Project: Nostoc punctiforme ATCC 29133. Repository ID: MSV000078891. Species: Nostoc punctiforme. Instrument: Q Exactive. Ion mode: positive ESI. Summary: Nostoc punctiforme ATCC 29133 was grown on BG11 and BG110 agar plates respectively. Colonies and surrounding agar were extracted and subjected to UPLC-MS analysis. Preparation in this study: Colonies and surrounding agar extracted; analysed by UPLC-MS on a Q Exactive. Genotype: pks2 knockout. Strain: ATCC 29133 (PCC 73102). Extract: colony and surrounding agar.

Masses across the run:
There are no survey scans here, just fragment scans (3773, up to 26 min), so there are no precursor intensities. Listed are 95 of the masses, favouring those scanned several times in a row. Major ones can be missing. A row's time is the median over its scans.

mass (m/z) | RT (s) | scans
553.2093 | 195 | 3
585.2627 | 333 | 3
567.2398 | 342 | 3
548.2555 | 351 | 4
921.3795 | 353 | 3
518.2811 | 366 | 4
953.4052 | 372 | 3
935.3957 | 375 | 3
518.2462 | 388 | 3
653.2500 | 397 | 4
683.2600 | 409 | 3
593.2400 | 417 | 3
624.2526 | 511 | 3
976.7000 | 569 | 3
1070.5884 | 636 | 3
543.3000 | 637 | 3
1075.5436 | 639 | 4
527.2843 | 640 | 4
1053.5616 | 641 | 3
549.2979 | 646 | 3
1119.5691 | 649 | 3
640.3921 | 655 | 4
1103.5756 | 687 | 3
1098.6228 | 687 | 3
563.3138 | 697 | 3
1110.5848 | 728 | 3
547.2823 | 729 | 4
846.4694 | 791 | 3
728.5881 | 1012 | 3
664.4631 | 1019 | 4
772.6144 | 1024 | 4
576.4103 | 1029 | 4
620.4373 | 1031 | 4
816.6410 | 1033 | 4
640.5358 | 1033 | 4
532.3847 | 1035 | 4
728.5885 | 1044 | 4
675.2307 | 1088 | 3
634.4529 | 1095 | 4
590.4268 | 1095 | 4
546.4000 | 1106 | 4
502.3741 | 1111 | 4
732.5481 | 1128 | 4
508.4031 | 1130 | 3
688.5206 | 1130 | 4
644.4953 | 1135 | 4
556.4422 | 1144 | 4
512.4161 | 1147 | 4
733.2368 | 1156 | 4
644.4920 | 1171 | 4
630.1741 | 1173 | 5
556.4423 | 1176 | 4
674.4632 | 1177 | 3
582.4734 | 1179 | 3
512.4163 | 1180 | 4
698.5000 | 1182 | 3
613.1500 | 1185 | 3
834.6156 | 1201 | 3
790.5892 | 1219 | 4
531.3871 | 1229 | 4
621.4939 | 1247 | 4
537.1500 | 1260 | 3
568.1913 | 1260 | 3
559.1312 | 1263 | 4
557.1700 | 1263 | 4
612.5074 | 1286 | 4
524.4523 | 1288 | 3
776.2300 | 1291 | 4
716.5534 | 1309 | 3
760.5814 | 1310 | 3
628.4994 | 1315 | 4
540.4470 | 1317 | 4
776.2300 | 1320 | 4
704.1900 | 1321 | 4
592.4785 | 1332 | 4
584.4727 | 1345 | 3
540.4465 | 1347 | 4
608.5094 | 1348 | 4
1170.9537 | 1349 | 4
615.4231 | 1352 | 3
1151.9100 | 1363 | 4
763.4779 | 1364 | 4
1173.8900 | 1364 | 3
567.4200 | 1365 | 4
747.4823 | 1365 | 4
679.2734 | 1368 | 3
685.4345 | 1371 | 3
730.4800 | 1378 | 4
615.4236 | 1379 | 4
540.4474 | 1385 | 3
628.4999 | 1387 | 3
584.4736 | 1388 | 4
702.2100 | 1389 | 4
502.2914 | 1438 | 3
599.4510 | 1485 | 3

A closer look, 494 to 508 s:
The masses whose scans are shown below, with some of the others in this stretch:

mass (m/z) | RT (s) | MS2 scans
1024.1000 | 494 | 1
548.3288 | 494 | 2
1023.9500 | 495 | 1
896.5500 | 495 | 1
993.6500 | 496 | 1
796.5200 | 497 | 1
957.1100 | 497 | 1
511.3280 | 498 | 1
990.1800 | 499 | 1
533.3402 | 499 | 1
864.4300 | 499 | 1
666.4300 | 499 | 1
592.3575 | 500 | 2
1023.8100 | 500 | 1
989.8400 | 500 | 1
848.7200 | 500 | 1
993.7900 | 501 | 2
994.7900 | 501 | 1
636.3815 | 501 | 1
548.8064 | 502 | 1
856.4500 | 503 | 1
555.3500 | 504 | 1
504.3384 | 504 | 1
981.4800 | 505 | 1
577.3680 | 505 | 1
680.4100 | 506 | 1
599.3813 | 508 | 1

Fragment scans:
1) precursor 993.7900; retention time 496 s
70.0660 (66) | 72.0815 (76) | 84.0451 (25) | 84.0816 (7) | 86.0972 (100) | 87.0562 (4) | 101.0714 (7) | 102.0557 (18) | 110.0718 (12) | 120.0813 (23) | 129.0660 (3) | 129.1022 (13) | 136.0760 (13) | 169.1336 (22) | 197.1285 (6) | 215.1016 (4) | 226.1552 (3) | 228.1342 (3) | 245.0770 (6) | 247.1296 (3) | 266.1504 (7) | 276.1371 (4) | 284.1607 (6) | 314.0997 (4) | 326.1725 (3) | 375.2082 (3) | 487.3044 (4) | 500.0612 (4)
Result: Fragments with one fitting formula: 120.0813 C8H10N+, 102.0557 C4H8NO2+, 101.0714 C4H9N2O+, 86.0972 C5H12N+, 84.0816 C5H10N+, 84.0451 C4H6NO+, 72.0815 C4H10N+, 70.0660 C4H8N+. Commonly read as 120.0813 (phenylalanine immonium), 86.0972 (leucine or isoleucine immonium), 84.0451 (glutamate or glutamine fragment), though other structures fit. No formula scored well. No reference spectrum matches.

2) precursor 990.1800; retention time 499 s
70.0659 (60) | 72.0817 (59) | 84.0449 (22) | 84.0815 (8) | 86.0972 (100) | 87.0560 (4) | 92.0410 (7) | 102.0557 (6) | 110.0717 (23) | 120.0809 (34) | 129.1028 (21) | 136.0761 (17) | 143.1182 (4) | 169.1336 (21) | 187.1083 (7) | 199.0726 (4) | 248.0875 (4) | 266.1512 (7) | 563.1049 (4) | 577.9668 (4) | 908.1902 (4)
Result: Fragments with one fitting formula: 120.0809 C8H10N+, 102.0557 C4H8NO2+, 86.0972 C5H12N+, 84.0815 C5H10N+, 84.0449 C4H6NO+, 72.0817 C4H10N+, 70.0659 C4H8N+. Commonly read as 120.0809 (phenylalanine immonium), 86.0972 (leucine or isoleucine immonium), 84.0449 (glutamate or glutamine fragment), though other structures fit. No formula scored well. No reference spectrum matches.

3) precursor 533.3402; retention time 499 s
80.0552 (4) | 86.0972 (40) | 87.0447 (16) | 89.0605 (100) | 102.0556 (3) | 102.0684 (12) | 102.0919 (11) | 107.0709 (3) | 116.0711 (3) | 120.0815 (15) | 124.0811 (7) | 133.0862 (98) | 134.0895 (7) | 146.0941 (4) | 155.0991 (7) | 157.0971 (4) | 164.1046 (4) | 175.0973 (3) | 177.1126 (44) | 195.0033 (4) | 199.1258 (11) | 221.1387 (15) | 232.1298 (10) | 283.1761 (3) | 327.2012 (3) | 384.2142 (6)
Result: Fragments with one fitting formula: 120.0815 C8H10N+, 89.0605 C4H9O2+, 87.0447 C4H7O2+, 86.0972 C5H12N+. Commonly read as 89.0605 (polyethylene glycol unit), 86.0972 (leucine or isoleucine immonium), though other structures fit. No formula scored well. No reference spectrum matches.

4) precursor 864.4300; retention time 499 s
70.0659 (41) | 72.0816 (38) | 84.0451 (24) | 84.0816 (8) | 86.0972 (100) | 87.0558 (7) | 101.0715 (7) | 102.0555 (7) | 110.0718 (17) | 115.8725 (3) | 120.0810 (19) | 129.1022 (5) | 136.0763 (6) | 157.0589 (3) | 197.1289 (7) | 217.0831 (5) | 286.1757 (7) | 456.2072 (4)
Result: Fragments with one fitting formula: 120.0810 C8H10N+, 102.0555 C4H8NO2+, 101.0715 C4H9N2O+, 87.0558 C3H7N2O+, 86.0972 C5H12N+, 84.0816 C5H10N+, 84.0451 C4H6NO+, 72.0816 C4H10N+, 70.0659 C4H8N+. Commonly read as 120.0810 (phenylalanine immonium), 86.0972 (leucine or isoleucine immonium), 84.0451 (glutamate or glutamine fragment), though other structures fit. No formula scored well. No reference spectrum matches.

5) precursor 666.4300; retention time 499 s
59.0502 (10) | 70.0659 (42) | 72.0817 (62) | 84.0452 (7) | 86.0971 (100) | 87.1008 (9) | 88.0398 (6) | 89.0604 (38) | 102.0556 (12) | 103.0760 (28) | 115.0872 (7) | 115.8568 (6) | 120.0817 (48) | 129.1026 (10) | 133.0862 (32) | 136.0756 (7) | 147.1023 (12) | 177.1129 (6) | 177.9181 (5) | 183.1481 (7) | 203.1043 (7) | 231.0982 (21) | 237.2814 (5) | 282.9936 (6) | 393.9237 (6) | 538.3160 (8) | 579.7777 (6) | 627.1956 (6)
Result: Tentative composition C29H64NO15+. This scan alone may not settle the call.
Assigned peaks:
- m/z 59.0502 C3H7O+
- m/z 89.0604 C4H9O2+
- m/z 103.0760 C5H11O2+
- m/z 133.0862 C6H13O3+
- m/z 147.1023 C7H15O3+
- m/z 177.1129 C8H17O4+

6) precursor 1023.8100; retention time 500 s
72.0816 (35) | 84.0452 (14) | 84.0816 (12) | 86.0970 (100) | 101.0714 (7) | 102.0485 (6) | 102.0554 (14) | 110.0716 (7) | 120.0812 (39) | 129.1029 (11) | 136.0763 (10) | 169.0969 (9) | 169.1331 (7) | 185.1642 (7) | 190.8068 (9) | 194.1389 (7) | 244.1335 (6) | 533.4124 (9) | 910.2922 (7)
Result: Fragments with one fitting formula: 120.0812 C8H10N+, 102.0554 C4H8NO2+, 101.0714 C4H9N2O+, 86.0970 C5H12N+, 84.0816 C5H10N+, 84.0452 C4H6NO+, 72.0816 C4H10N+. Commonly read as 120.0812 (phenylalanine immonium), 86.0970 (leucine or isoleucine immonium), though other structures fit. No formula scored well. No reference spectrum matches.

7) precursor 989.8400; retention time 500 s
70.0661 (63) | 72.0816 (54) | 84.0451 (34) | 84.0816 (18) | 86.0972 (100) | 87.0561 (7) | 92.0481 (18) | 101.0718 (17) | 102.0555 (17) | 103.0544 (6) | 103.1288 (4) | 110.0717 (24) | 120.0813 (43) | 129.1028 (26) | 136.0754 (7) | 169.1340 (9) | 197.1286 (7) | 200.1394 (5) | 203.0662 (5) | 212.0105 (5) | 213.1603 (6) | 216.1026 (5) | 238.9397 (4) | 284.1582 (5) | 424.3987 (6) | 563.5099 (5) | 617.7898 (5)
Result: Fragments with one fitting formula: 120.0813 C8H10N+, 103.0544 C8H7+, 102.0555 C4H8NO2+, 101.0718 C4H9N2O+, 87.0561 C3H7N2O+, 86.0972 C5H12N+, 84.0816 C5H10N+, 84.0451 C4H6NO+, 72.0816 C4H10N+, 70.0661 C4H8N+. Commonly read as 120.0813 (phenylalanine immonium), 86.0972 (leucine or isoleucine immonium), 84.0816 (lysine or pipecolate immonium), though other structures fit. No formula scored well. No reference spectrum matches.

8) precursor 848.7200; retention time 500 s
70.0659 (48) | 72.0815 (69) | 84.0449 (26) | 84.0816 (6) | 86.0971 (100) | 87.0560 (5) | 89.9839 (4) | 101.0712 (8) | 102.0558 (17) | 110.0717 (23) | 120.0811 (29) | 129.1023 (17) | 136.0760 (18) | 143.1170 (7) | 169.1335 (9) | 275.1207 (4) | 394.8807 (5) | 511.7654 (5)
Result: Fragments with one fitting formula: 120.0811 C8H10N+, 102.0558 C4H8NO2+, 101.0712 C4H9N2O+, 86.0971 C5H12N+, 84.0816 C5H10N+, 84.0449 C4H6NO+, 72.0815 C4H10N+, 70.0659 C4H8N+. Commonly read as 120.0811 (phenylalanine immonium), 86.0971 (leucine or isoleucine immonium), 84.0449 (glutamate or glutamine fragment), though other structures fit. No formula scored well. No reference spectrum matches.

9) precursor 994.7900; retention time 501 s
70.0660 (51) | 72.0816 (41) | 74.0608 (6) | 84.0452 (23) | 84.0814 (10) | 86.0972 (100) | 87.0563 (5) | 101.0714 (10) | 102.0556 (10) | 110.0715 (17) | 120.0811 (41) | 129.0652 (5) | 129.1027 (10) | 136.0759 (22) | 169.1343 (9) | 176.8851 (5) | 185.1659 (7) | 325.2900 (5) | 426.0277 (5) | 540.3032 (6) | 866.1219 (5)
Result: Fragments with one fitting formula: 120.0811 C8H10N+, 102.0556 C4H8NO2+, 101.0714 C4H9N2O+, 87.0563 C3H7N2O+, 86.0972 C5H12N+, 84.0814 C5H10N+, 84.0452 C4H6NO+, 74.0608 C3H8NO+, 72.0816 C4H10N+, 70.0660 C4H8N+. Commonly read as 120.0811 (phenylalanine immonium), 86.0972 (leucine or isoleucine immonium), 84.0452 (glutamate or glutamine fragment), though other structures fit. No formula scored well. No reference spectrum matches.

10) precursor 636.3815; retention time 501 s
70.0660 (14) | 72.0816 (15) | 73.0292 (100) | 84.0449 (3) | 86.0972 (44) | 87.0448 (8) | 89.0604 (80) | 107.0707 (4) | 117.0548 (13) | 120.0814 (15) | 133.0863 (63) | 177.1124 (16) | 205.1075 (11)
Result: The ion is C27H58NO15+. Class: Carboxylic acids and derivatives.
Assigned peaks:
- m/z 73.0292 C3H5O2+
- m/z 87.0448 C4H7O2+
- m/z 89.0604 C4H9O2+
- m/z 117.0548 C5H9O3+
- m/z 133.0863 C6H13O3+
- m/z 177.1124 C8H17O4+
- m/z 205.1075 C9H17O5+

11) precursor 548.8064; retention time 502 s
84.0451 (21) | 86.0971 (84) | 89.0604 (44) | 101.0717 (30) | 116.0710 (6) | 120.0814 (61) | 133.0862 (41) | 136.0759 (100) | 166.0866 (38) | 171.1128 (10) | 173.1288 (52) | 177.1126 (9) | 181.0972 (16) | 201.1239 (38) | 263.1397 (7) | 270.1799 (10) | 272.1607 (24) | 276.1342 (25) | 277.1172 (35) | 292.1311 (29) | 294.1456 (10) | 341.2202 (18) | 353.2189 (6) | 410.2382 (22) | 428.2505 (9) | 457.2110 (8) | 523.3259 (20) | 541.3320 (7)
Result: Fragments with one fitting formula: 120.0814 C8H10N+, 116.0710 C5H10NO2+, 101.0717 C4H9N2O+, 89.0604 C4H9O2+, 86.0971 C5H12N+, 84.0451 C4H6NO+. Commonly read as 120.0814 (phenylalanine immonium), 89.0604 (polyethylene glycol unit), 86.0971 (leucine or isoleucine immonium), though other structures fit. No formula scored well. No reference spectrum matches.

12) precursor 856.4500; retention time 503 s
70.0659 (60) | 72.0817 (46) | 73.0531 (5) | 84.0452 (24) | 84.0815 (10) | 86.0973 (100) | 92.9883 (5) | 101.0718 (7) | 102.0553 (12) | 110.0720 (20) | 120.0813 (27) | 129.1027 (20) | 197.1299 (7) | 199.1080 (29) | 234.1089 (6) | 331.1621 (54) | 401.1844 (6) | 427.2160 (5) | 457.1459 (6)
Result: Fragments with one fitting formula: 120.0813 C8H10N+, 102.0553 C4H8NO2+, 101.0718 C4H9N2O+, 86.0973 C5H12N+, 84.0815 C5H10N+, 84.0452 C4H6NO+, 72.0817 C4H10N+, 70.0659 C4H8N+. Commonly read as 120.0813 (phenylalanine immonium), 86.0973 (leucine or isoleucine immonium), 84.0452 (glutamate or glutamine fragment), though other structures fit. No formula scored well. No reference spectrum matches.

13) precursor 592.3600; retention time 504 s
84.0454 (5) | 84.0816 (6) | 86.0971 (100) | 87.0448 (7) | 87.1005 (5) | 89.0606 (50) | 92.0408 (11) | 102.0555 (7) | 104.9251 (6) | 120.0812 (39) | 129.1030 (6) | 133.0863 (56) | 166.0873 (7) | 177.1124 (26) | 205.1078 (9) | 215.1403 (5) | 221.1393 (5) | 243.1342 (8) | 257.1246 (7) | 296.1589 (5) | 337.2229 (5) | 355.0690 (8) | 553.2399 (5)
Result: Fragments with one fitting formula: 120.0812 C8H10N+, 102.0555 C4H8NO2+, 89.0606 C4H9O2+, 87.0448 C4H7O2+, 86.0971 C5H12N+, 84.0816 C5H10N+. Commonly read as 120.0812 (phenylalanine immonium), 89.0606 (polyethylene glycol unit), 86.0971 (leucine or isoleucine immonium), though other structures fit. No formula scored well. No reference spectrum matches.

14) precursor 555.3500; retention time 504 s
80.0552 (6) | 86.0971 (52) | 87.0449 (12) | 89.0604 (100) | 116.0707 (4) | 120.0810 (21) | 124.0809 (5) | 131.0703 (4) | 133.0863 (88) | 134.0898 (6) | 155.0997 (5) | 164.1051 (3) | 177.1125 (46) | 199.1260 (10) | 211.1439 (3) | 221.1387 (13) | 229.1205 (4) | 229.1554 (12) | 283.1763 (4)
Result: Tentative composition C26H47N6O7+. The call may need more than this one scan.
Assigned peaks:
- m/z 86.0971 C5H12N+
- m/z 87.0449 C4H7O2+
- m/z 120.0810 C8H10N+
- m/z 229.1554 C11H21N2O3+

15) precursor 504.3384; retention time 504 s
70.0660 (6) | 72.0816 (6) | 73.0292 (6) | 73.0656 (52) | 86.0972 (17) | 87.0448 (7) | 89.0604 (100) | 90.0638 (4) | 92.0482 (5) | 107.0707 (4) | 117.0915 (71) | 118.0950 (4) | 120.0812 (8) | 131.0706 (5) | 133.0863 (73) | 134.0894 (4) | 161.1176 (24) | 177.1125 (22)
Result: [M+NH4]+ of C22H46O11; best candidate, uncertain: CCOCCOCCOCCOCCOCCOCCOCCOCCOCCOCCO. Class: Organooxygen compounds.
Assigned peaks:
- m/z 73.0292 C3H5O2+
- m/z 73.0656 C4H9O+
- m/z 87.0448 C4H7O2+
- m/z 89.0604 C4H9O2+
- m/z 107.0707 C4H11O3+
- m/z 117.0915 C6H13O2+
- m/z 131.0706 C6H11O3+
- m/z 133.0863 C6H13O3+
- m/z 161.1176 C8H17O3+
- m/z 177.1125 C8H17O4+
Candidates for C22H46O11 [M+NH4]+, with the chance of each:
- 0.60 CCOCCOCCOCCOCCOCCOCCOCCOCCOCCOCCO
- 0.40 none of these

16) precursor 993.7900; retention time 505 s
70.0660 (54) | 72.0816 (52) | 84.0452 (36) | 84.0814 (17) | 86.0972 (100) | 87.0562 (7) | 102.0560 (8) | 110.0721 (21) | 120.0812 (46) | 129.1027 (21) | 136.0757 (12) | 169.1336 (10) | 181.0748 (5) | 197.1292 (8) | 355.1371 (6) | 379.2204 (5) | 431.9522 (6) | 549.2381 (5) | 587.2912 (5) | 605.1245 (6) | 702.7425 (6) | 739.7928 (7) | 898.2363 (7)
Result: Fragments with one fitting formula: 120.0812 C8H10N+, 102.0560 C4H8NO2+, 87.0562 C3H7N2O+, 86.0972 C5H12N+, 84.0814 C5H10N+, 84.0452 C4H6NO+, 72.0816 C4H10N+, 70.0660 C4H8N+. Commonly read as 120.0812 (phenylalanine immonium), 86.0972 (leucine or isoleucine immonium), 84.0814 (lysine or pipecolate immonium), though other structures fit. No formula scored well. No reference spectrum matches.

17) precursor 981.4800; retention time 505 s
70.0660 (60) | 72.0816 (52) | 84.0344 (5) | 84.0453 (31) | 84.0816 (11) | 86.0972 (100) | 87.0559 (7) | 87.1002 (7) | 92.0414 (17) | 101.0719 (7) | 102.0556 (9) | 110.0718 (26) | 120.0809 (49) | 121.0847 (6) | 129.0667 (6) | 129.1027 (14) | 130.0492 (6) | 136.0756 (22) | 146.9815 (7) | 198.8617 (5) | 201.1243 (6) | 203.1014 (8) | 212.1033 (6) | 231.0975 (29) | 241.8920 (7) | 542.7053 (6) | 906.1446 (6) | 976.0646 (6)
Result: Fragments with one fitting formula: 120.0809 C8H10N+, 102.0556 C4H8NO2+, 101.0719 C4H9N2O+, 87.0559 C3H7N2O+, 86.0972 C5H12N+, 84.0816 C5H10N+, 84.0453 C4H6NO+, 72.0816 C4H10N+, 70.0660 C4H8N+. Commonly read as 120.0809 (phenylalanine immonium), 86.0972 (leucine or isoleucine immonium), 84.0453 (glutamate or glutamine fragment), though other structures fit. No formula scored well. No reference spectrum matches.

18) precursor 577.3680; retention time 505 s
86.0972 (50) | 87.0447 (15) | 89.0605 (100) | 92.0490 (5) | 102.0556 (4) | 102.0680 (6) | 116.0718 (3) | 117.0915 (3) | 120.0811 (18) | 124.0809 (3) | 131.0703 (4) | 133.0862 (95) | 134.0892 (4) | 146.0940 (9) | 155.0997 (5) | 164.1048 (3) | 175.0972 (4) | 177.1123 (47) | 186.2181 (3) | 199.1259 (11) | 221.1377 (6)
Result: Fragments with one fitting formula: 120.0811 C8H10N+, 89.0605 C4H9O2+, 87.0447 C4H7O2+, 86.0972 C5H12N+. Commonly read as 120.0811 (phenylalanine immonium), 89.0605 (polyethylene glycol unit), 86.0972 (leucine or isoleucine immonium), though other structures fit. No formula scored well. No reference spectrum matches.

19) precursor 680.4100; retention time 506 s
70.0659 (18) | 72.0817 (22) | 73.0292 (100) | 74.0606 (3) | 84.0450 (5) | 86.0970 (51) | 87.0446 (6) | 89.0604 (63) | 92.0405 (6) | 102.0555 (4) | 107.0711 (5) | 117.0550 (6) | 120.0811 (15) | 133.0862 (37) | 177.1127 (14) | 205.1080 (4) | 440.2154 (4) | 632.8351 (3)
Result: The ion is C29H62NO16+. Class: Carboxylic acids and derivatives.
Assigned peaks:
- m/z 73.0292 C3H5O2+
- m/z 87.0446 C4H7O2+
- m/z 89.0604 C4H9O2+
- m/z 107.0711 C4H11O3+
- m/z 117.0550 C5H9O3+
- m/z 133.0862 C6H13O3+
- m/z 177.1127 C8H17O4+
- m/z 205.1080 C9H17O5+

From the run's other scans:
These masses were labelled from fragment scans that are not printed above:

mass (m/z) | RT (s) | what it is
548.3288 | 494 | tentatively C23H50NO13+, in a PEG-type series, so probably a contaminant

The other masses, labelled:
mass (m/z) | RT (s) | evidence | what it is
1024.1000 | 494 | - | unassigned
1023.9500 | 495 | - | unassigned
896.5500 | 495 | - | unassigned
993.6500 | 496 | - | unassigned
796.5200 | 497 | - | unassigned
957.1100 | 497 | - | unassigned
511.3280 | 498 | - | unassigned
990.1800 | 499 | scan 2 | unassigned
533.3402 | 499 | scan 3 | unassigned
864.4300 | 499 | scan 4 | unassigned
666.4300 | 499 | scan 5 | tentatively C29H64NO15+
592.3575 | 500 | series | likely an ethoxylated polymer, in a series 44.026 Da apart in neutral mass
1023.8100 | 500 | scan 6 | unassigned
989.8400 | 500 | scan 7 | unassigned
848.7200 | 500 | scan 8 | unassigned
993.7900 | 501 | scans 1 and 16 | unassigned
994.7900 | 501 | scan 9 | unassigned
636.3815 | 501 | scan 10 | C27H58NO15+, in a PEG-type series, so probably a contaminant
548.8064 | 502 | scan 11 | unassigned
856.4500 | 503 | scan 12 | unassigned
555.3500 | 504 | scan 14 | tentatively C26H47N6O7+
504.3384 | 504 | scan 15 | tentatively CCOCCOCCOCCOCCOCCOCCOCCOCCOCCOCCO, C22H46O11 [M+NH4]+, usually a lab contaminant
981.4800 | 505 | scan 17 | unassigned
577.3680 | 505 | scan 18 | unassigned
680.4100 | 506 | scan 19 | C29H62NO16+, in a PEG-type series, so probably a contaminant
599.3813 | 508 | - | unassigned